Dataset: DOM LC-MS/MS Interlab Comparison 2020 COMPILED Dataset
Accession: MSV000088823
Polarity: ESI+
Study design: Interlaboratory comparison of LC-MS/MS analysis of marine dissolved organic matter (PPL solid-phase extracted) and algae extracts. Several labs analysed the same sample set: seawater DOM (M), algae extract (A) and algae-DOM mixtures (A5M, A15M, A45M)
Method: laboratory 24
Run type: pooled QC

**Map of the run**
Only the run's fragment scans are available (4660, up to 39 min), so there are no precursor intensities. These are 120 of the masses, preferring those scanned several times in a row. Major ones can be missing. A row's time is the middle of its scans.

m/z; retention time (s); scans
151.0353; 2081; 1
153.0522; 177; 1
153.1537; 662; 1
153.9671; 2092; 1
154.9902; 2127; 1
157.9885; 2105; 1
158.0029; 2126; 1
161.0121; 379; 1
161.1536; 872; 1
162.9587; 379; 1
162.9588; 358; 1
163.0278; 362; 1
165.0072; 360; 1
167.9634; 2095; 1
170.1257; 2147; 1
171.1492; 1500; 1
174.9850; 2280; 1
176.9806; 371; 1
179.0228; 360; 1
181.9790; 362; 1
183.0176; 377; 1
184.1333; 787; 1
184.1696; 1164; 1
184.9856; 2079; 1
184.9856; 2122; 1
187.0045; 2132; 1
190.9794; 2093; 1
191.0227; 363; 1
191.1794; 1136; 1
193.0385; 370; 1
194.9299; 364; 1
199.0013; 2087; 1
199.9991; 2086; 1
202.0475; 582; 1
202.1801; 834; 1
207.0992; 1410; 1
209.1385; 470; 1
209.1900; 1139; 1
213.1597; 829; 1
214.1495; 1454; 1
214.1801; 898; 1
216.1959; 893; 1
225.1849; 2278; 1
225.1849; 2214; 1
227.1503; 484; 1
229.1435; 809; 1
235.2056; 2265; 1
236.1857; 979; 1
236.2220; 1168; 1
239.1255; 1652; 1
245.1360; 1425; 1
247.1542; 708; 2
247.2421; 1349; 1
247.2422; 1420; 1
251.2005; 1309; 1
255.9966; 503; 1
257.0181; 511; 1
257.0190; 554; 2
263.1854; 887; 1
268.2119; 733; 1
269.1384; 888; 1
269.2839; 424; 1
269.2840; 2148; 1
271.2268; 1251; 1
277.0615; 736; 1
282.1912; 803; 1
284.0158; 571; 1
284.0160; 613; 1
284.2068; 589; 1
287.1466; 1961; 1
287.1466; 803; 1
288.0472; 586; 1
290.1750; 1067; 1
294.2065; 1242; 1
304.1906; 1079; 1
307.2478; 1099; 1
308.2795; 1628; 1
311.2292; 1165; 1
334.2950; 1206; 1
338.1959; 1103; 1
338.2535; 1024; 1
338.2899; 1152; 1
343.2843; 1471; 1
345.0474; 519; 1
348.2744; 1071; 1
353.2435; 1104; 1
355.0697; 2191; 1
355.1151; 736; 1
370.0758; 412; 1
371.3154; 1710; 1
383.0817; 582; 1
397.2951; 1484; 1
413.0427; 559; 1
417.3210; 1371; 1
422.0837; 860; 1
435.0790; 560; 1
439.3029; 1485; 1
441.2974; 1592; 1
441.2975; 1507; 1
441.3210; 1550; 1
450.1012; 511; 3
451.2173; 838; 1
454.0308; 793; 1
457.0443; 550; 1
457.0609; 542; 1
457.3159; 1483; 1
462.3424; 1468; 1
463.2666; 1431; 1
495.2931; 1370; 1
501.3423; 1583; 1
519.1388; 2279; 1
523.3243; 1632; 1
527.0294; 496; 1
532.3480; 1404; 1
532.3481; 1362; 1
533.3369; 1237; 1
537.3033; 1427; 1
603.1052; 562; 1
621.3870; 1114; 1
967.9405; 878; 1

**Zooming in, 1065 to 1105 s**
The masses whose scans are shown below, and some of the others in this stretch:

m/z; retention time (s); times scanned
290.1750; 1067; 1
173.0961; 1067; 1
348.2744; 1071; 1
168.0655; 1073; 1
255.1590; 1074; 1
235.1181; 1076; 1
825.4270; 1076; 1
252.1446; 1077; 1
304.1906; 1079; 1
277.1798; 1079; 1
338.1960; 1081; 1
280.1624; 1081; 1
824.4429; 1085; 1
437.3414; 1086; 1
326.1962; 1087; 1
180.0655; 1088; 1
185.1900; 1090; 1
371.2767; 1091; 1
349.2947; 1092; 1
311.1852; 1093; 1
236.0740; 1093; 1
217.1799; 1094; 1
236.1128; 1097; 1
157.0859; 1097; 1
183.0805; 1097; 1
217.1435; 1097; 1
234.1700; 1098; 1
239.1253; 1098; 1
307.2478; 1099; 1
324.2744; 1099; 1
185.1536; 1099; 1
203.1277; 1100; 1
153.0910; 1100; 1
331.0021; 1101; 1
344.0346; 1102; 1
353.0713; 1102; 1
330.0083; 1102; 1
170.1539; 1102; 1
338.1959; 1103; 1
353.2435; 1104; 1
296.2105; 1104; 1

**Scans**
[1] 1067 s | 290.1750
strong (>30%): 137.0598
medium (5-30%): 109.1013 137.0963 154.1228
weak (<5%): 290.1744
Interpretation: The ion is C17H24NO3+. (p = 1.00). Class: Phenols.
Peak assignments: 290.1744 C17H24NO3+ (precursor); 154.1228 C9H16NO+; 137.0963 C9H13O+; 137.0598 C8H9O2+; 109.1013 C8H13+

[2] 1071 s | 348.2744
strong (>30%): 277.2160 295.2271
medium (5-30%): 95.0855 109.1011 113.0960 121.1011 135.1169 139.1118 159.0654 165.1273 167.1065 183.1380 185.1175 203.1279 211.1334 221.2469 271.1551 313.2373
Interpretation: Likely formula C18H34O5 ([M+NH4]+, ion C18H38NO5+). (p = 0.95). Class: Fatty Acyls.
Peak assignments: 313.2373 C18H33O4+ loss of H2O + NH3; 295.2271 C18H31O3+ loss of 2 H2O + NH3; 277.2160 C18H29O2+; 203.1279 C10H19O4+; 185.1175 C10H17O3+; 183.1380 C11H19O2+; 167.1065 C10H15O2+; 165.1273 C11H17O+; 159.0654 C7H11O4+; 139.1118 C9H15O+; 135.1169 C10H15+; 121.1011 C9H13+; 113.0960 C7H13O+; 109.1011 C8H13+; 95.0855 C7H11+

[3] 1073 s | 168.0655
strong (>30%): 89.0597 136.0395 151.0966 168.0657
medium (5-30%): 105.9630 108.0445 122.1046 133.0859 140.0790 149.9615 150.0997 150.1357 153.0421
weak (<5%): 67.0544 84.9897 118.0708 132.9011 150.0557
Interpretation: Likely formula C8H9NO3 ([M+H]+, ion C8H10NO3+).

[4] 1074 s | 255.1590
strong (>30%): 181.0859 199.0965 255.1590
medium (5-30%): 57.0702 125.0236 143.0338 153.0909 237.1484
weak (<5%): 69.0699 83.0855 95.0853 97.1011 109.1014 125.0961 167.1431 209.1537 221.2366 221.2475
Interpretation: Likely formula C14H22O4 ([M+H]+, ion C14H23O4+). (p = 0.96).
Structure candidates for C14H22O4 [M+H]+, most likely first: 0.06 dibutyl hex-3-ynedioate, CCCCOC(=O)CC#CCC(=O)OCCCC; 0.05 dibutyl 2,3-dimethylidenebutanedioate, C=C(C(=C)C(=O)OCCCC)C(=O)OCCCC; 0.89 something else
Peak assignments: 255.1590 C14H23O4+ (precursor); 237.1484 C14H21O3+ loss of H2O; 199.0965 C10H15O4+ loss of C4H8; 181.0859 C10H13O3+ loss of C4H10O; 153.0909 C9H13O2+; 143.0338 C6H7O4+; 125.0236 C6H5O3+; 57.0702 C4H9+

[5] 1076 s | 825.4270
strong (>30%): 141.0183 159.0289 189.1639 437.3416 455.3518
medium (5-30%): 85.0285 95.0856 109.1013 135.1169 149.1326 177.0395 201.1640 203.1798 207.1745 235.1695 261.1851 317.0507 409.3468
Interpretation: Likely formula C42H64O16 ([M+H]+, ion C42H65O16+). (p = 0.99). Class: Prenol lipids.
Peak assignments: 455.3518 C30H47O3+; 437.3416 C30H45O2+; 409.3468 C29H45O+; 317.0507 C12H13O10+; 261.1851 C17H25O2+; 235.1695 C15H23O2+; 207.1745 C14H23O+; 203.1798 C15H23+; 201.1640 C15H21+; 189.1639 C14H21+; 177.0395 C6H9O6+; 159.0289 C6H7O5+; 149.1326 C11H17+; 141.0183 C6H5O4+; 135.1169 C10H15+; 109.1013 C8H13+; 95.0856 C7H11+; 85.0285 C4H5O2+

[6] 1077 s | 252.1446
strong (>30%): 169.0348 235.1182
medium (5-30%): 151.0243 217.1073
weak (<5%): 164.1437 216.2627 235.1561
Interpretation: Tentative composition C10H22NO6+. Another ion of the same compound would help confirm this. (p = 0.80).
Peak assignments: 235.1182 C10H19O6+ loss of NH3; 217.1073 C10H17O5+ loss of H2O + NH3; 151.0243 C4H7O6+

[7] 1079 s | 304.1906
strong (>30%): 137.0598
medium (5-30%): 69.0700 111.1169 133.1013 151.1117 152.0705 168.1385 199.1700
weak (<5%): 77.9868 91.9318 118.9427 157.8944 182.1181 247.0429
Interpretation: The ion is C18H26NO3+. (p = 1.00). Class: Phenols.
Peak assignments: 199.1700 C12H23O2+; 182.1181 C10H16NO2+; 168.1385 C10H18NO+; 152.0705 C8H10NO2+; 151.1117 C10H15O+; 137.0598 C8H9O2+; 133.1013 C10H13+; 111.1169 C8H15+; 69.0700 C5H9+

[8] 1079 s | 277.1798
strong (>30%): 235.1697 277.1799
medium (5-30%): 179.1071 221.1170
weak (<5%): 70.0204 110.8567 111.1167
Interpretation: Likely formula C17H24O3 ([M+H]+, ion C17H25O3+). (p = 0.73).
Structure candidates for C17H24O3 [M+H]+, most likely first: 0.09 (3,6-ditert-butyl-2-formylphenyl) acetate, CC(=O)Oc1c(C(C)(C)C)ccc(C(C)(C)C)c1C=O; 0.04 (2,6-ditert-butyl-4-formylphenyl) acetate, CC(=O)Oc1c(C(C)(C)C)cc(C=O)cc1C(C)(C)C; 0.03 CC(=O)OC=C1C=C(C(C)(C)C)C(=O)C(C(C)(C)C)=C1; 0.84 something else
Peak assignments: 277.1799 C17H25O3+ (precursor); 235.1697 C15H23O2+ loss of C2H2O; 221.1170 C13H17O3+ loss of C4H8; 179.1071 C11H15O2+ loss of C6H10O; 111.1167 C8H15+

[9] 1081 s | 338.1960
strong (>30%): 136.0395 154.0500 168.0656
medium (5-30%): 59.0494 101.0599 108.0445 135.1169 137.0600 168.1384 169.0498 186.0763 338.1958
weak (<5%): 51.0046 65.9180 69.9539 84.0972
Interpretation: The ion is C18H28NO5+. (p = 0.99).
Peak assignments: 338.1958 C18H28NO5+ (precursor); 186.0763 C8H12NO4+; 169.0498 C8H9O4+; 168.1384 C10H18NO+; 168.0656 C8H10NO3+; 154.0500 C7H8NO3+; 137.0600 C8H9O2+; 136.0395 C7H6NO2+; 135.1169 C10H15+; 108.0445 C6H6NO+; 101.0599 C5H9O2+; 59.0494 C3H7O+

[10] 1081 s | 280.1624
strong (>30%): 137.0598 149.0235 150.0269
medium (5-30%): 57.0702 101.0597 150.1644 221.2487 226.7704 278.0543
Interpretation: Likely formula C16H22O4 ([M+H]+, ion C16H23O4+). What was isolated is the M+1 isotope of that ion. (p = 0.91)

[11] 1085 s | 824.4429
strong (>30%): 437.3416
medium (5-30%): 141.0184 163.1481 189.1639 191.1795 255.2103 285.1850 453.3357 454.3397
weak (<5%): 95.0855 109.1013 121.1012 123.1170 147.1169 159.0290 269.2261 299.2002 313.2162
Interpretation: Tentatively Licorice saponin C2, CC1(C(=O)O)CCC2(C)CCC3(C)C(=C2C1)C=CC1C2(C)CCC(OC4OC(C(=O)O)C(O)C(O)C4OC4OC(C(=O)O)C(O)C(O)C4O)C(C)(C)C2CCC13C or a related isomer (C42H62O15, [M+NH4]+). (p = 0.50).
Structure candidates for C42H62O15 [M+NH4]+, most likely first: 0.30 Licorice saponin C2, CC1(C(=O)O)CCC2(C)CCC3(C)C(=C2C1)C=CC1C2(C)CCC(OC4OC(C(=O)O)C(O)C(O)C4OC4OC(C(=O)O)C(O)C(O)C4O)C(C)(C)C2CCC13C; 0.04 CC1(CO)CC2=C3C=CC4C5(C)CCC(OC6OC(C(=O)O)C(O)C(O)C6OC6OC(C(=O)O)C(O)C(O)C6O)C(C)(C)C5CCC4(C)C3(C)CCC2(C)CC1=O; 0.04 CC1(C(=O)O)CCC2(C)CCC3(C)C(=C2C1)C=CC1C2(C)CC(OC4OC(C(=O)O)C(O)C(O)C4OC4OC(C(=O)O)C(O)C(O)C4O)CC(C)(C)C2CCC13C; 0.03 Uralsaponin W, CC1(C=O)CCC2(C)CCC3(C)C(=CC(=O)C4C5(C)CCC(OC6OC(C(=O)O)C(O)C(O)C6OC6OC(C(=O)O)C(O)C(O)C6O)C(C)(C)C5CCC43C)C2C1; 0.59 something else
Peak assignments: 453.3357 C30H45O3+; 437.3416 C30H45O2+; 313.2162 C21H29O2+; 285.1850 C19H25O2+; 269.2261 C20H29+; 255.2103 C19H27+; 191.1795 C14H23+; 189.1639 C14H21+; 163.1481 C12H19+; 141.0184 C6H5O4+; 123.1170 C9H15+; 95.0855 C7H11+

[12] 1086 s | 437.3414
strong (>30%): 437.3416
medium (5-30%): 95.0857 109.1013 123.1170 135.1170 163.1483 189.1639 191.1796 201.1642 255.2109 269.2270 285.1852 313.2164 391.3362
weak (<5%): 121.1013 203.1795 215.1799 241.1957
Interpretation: The ion is C30H45O2+. (p = 1.00). Class: Prenol lipids.
Peak assignments: 437.3416 C30H45O2+ (precursor); 391.3362 C29H43+ loss of CH2O2; 313.2164 C21H29O2+; 285.1852 C19H25O2+; 269.2270 C20H29+; 255.2109 C19H27+; 241.1957 C18H25+; 215.1799 C16H23+; 203.1795 C15H23+; 201.1642 C15H21+; 191.1796 C14H23+; 189.1639 C14H21+; 163.1483 C12H19+; 135.1170 C10H15+; 123.1170 C9H15+; 121.1013 C9H13+; 109.1013 C8H13+; 95.0857 C7H11+

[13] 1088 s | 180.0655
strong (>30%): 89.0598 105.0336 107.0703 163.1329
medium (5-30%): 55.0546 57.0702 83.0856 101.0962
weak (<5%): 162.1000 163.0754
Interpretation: The ion is C9H10NO3+.

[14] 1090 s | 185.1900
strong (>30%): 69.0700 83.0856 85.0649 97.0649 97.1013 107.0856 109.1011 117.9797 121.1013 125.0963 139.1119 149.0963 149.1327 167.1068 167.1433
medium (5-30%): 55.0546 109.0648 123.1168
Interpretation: Likely formula C12H24O ([M+H]+, ion C12H25O+).

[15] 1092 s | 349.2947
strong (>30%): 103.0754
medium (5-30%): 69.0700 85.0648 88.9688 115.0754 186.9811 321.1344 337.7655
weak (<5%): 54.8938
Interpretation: Ranked ion formulas (unconfirmed): C19H41O5+, score 0.66. Top candidate: [M+H]+ of C19H40O5. Under C19H41O5+: assigned ions: 115.0754 C6H11O2+, 103.0754 C5H11O2+, 85.0648 C5H9O+, 69.0700 C5H9+. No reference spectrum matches.

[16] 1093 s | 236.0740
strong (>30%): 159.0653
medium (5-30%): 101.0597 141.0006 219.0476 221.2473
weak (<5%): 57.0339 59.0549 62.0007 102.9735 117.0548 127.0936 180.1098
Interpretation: The ion is C12H14NO2S+. Another ion of the same compound would help confirm this. Some main peaks are unassigned, so the spectrum may be mixed.

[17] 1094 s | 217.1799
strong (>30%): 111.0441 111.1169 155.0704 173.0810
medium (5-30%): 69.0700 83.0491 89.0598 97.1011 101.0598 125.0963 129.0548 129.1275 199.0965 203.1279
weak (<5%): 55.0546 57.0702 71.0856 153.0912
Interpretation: Likely formula C12H24O3 ([M+H]+, ion C12H25O3+).

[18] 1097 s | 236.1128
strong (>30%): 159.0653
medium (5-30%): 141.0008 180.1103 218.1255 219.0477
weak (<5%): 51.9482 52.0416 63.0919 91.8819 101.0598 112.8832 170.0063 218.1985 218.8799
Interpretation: Tentatively triacetin, CC(=O)OCC(COC(C)=O)OC(C)=O (C9H14O6, [M+NH4]+). (p = 0.55).
Structure candidates for C9H14O6 [M+NH4]+, most likely first: 0.55 triacetin, CC(=O)OCC(COC(C)=O)OC(C)=O; 0.14 1,1-diacetyloxypropan-2-yl acetate, CC(=O)OC(C)C(OC(C)=O)OC(C)=O; 0.31 something else
Peak assignments: 159.0653 C7H11O4+ loss of C2H7NO2; 101.0598 C5H9O2+

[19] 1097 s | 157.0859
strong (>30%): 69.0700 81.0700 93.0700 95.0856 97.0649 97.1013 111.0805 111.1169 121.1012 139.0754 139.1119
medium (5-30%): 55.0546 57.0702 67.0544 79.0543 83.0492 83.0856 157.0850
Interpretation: Likely formula C8H12O3 ([M+H]+, ion C8H13O3+). (p = 0.76).
Peak assignments: 157.0850 C8H13O3+ (precursor); 139.0754 C8H11O2+ loss of H2O; 111.0805 C7H11O+ loss of CH2O2; 97.0649 C6H9O+ loss of C2H4O2; 95.0856 C7H11+ loss of CH2O3; 93.0700 C7H9+ loss of CH2O2 + H2O; 83.0856 C6H11+ loss of C2H2O3; 83.0492 C5H7O+ loss of C3H6O2; 81.0700 C6H9+ loss of C2H4O3; 79.0543 C6H7+ loss of C2H6O3; 69.0700 C5H9+ loss of C3H4O3; 67.0544 C5H7+ loss of C3H6O3; 57.0702 C4H9+; 55.0546 C4H7+

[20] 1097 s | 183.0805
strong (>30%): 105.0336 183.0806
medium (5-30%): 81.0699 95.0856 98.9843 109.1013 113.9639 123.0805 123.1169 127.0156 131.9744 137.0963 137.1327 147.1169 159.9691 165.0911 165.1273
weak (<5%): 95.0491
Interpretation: Tentatively Benzophenone, O=C(c1ccccc1)c1ccccc1 or a related isomer (C13H10O, [M+H]+). (p = 0.50).
Structure candidates for C13H10O [M+H]+, most likely first: 0.34 Benzophenone, O=C(c1ccccc1)c1ccccc1; 0.66 something else
Peak assignments: 183.0806 C13H11O+ (precursor); 105.0336 C7H5O+ loss of C6H6; 95.0491 C6H7O+ loss of C7H4

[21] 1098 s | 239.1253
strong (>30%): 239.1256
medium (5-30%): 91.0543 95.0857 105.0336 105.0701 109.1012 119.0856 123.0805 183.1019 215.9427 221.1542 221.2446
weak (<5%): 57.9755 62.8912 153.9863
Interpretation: Tentative composition C11H20NaO4+. A better scan would help confirm this. (p = 0.86).
Peak assignments: 239.1256 C11H20NaO4+ (precursor); 183.1019 C10H15O3+; 123.0805 C8H11O+; 119.0856 C9H11+; 109.1012 C8H13+; 105.0701 C8H9+; 105.0336 C7H5O+; 95.0857 C7H11+; 91.0543 C7H7+

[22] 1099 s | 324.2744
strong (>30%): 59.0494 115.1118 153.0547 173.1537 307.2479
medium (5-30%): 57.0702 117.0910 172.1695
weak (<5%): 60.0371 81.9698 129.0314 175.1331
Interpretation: The ion is C16H38NO5+. (p = 1.00). Class: Organooxygen compounds.
Peak assignments: 307.2479 C16H35O5+ loss of NH3; 175.1331 C9H19O3+; 173.1537 C10H21O2+; 172.1695 C10H22NO+; 117.0910 C6H13O2+; 115.1118 C7H15O+; 59.0494 C3H7O+; 57.0702 C4H9+

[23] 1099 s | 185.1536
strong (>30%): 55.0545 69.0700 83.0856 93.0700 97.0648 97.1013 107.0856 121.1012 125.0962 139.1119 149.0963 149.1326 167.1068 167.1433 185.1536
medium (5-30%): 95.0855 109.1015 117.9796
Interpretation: The ion is C11H21O2+. (p = 1.00).
Peak assignments: 185.1536 C11H21O2+ (precursor); 167.1433 C11H19O+ loss of H2O; 149.1326 C11H17+ loss of 2 H2O; 139.1119 C9H15O+ loss of C2H6O; 125.0962 C8H13O+ loss of C3H8O; 121.1012 C9H13+; 109.1015 C8H13+ loss of C3H8O2; 107.0856 C8H11+; 97.1013 C7H13+ loss of C4H8O2; 97.0648 C6H9O+ loss of C5H12O; 95.0855 C7H11+ loss of C4H10O2; 93.0700 C7H9+; 83.0856 C6H11+; 69.0700 C5H9+; 55.0545 C4H7+

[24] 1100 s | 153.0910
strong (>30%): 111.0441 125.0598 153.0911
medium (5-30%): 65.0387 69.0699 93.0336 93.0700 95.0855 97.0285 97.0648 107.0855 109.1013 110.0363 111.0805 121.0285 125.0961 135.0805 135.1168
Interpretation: The ion is C9H13O2+. May be an in-source fragment. (p = 1.00).
Peak assignments: 153.0911 C9H13O2+ (precursor); 135.0805 C9H11O+ loss of H2O; 125.0961 C8H13O+ loss of CO; 125.0598 C7H9O2+ loss of C2H4; 111.0805 C7H11O+ loss of C2H2O; 111.0441 C6H7O2+ loss of C3H6; 109.1013 C8H13+ loss of CO2; 107.0855 C8H11+ loss of CH2O2; 97.0648 C6H9O+ loss of C3H4O; 97.0285 C5H5O2+ loss of C4H8; 95.0855 C7H11+ loss of C2H2O2; 93.0700 C7H9+ loss of C2H4O2; 93.0336 C6H5O+ loss of C3H8O; 69.0699 C5H9+ loss of C4H4O2; 65.0387 C5H5+ loss of C4H8O2

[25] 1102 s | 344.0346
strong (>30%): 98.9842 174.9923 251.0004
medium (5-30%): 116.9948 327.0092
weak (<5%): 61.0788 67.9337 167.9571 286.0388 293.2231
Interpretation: Likely formula C9H18Cl3O4P ([M+NH4]+, ion C9H22Cl3NO4P+). (p = 0.97). Class: Organic phosphoric acids and derivatives.
Peak assignments: 327.0092 C9H19Cl3O4P+ loss of NH3

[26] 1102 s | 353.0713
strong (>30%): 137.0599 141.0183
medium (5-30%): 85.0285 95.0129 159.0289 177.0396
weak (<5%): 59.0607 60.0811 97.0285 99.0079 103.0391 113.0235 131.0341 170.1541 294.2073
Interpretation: The ion is C12H17O12+. (p = 0.98).
Structure candidates, most likely first: 0.29 Digalacturonate, O=C(O)C1OC(OC2C(C(=O)O)OC(O)C(O)C2O)C(O)C(O)C1O as [M+H-H2O]+; 0.13 Oligouronides, O=C(O)C1=CC(O)C(O)C(OC2C(C(=O)O)OC(O)C(O)C2O)O1 as [M+H]+; 0.03 2-(beta-glucopyranosyluronic acid)-glucuronic acid, O=C(O)C1OC(OC2C(O)OC(C(=O)O)C(O)C2O)C(O)C(O)C1O as [M+H-H2O]+; 0.03 O=C(O)C1=CC(O)C(OC2OC(C(=O)O)C(O)C(O)C2O)C(O)O1 as [M+H]+ (in silico); 0.52 something else
Peak assignments: 177.0396 C6H9O6+; 159.0289 C6H7O5+; 141.0183 C6H5O4+; 137.0599 C8H9O2+; 131.0341 C5H7O4+; 95.0129 C5H3O2+; 85.0285 C4H5O2+

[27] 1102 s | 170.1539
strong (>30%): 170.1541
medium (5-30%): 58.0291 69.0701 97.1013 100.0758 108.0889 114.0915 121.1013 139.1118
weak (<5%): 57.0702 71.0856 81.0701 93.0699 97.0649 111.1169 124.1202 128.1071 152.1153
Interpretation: The ion is C10H20NO+. (p = 1.00).
Peak assignments: 170.1541 C10H20NO+ (precursor); 139.1118 C9H15O+ loss of CH5N; 128.1071 C7H14NO+ loss of C3H6; 121.1013 C9H13+; 114.0915 C6H12NO+ loss of C4H8; 111.1169 C8H15+ loss of C2H5NO; 100.0758 C5H10NO+ loss of C5H10; 97.1013 C7H13+ loss of C3H7NO; 97.0649 C6H9O+ loss of C4H11N; 93.0699 C7H9+; 81.0701 C6H9+ loss of C4H11NO; 71.0856 C5H11+ loss of C5H9NO; 69.0701 C5H9+; 58.0291 C2H4NO+; 57.0702 C4H9+

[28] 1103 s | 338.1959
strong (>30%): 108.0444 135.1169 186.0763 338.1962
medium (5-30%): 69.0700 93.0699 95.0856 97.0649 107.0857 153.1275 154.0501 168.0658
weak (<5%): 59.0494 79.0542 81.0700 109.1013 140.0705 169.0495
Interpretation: Likely formula C18H27NO5 ([M+H]+, ion C18H28NO5+). (p = 0.72).
Peak assignments: 338.1962 C18H28NO5+ (precursor); 186.0763 C8H12NO4+; 168.0658 C8H10NO3+; 154.0501 C7H8NO3+; 153.1275 C10H17O+; 135.1169 C10H15+; 108.0444 C6H6NO+; 107.0857 C8H11+; 97.0649 C6H9O+; 95.0856 C7H11+; 93.0699 C7H9+; 69.0700 C5H9+

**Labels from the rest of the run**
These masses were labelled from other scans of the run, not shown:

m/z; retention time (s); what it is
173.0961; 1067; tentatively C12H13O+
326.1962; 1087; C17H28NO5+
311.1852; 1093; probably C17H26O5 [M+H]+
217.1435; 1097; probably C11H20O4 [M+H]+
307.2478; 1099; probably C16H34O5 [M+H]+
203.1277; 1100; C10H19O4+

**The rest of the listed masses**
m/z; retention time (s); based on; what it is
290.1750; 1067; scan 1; C17H24NO3+
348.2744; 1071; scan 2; probably C18H34O5 [M+NH4]+
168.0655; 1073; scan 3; probably C8H9NO3 [M+H]+
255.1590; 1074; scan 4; probably C14H22O4 [M+H]+
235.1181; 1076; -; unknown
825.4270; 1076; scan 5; probably C42H64O16 [M+H]+
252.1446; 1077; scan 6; tentatively C10H22NO6+
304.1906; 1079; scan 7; C18H26NO3+
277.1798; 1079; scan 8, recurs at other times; probably C17H24O3 [M+H]+ (perhaps background, or a peak's tail)
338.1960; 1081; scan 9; C18H28NO5+
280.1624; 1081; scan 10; perhaps an isotope peak of C16H23O4+
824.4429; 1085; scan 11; tentatively Licorice saponin C2 or an isomer, C42H62O15 [M+NH4]+
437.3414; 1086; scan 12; C30H45O2+
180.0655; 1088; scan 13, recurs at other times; probably C9H10NO3+ (perhaps background, or a peak's tail)
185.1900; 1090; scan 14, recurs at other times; probably C12H24O [M+H]+ (perhaps background, or a peak's tail)
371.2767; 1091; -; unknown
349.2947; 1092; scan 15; unknown
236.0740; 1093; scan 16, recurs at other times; probably C12H14NO2S+ (the spectrum may be mixed) (perhaps background, or a peak's tail)
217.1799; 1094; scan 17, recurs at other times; probably C12H24O3 [M+H]+ (perhaps background, or a peak's tail)
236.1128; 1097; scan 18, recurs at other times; tentatively triacetin, C9H14O6 [M+NH4]+ (perhaps background, or a peak's tail)
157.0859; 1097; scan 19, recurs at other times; probably C8H12O3 [M+H]+ (perhaps background, or a peak's tail)
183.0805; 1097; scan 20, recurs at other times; tentatively Benzophenone or an isomer, C13H10O [M+H]+, usually a lab contaminant (perhaps background, or a peak's tail)
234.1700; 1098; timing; probably [M+NH4]+ of the molecule that gives 217.1435 (C11H20O4)
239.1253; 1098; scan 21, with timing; probably [M+Na]+ of the molecule that gives 217.1435 (C11H20O4)
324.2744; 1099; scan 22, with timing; probably [M+NH4]+ of the molecule that gives 307.2478 (C16H34O5)
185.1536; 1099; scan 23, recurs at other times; C11H21O2+ (perhaps background, or a peak's tail)
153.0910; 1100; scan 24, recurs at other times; C9H13O2+ (perhaps background, or a peak's tail)
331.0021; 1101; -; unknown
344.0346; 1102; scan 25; probably C9H18Cl3O4P [M+NH4]+
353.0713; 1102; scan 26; C12H17O12+
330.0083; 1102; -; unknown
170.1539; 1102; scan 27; C10H20NO+
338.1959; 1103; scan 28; probably C18H27NO5 [M+H]+
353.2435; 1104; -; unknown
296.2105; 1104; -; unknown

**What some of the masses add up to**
- At 1097 s, 3 masses probably come from one molecule, C11H20O4: 217.1435 [M+H]+, 239.1253 [M+Na]+ and 234.1700 [M+NH4]+.
- At 1099 s, 2 masses probably come from one molecule, C16H34O5: 307.2478 [M+H]+ and 324.2744 [M+NH4]+.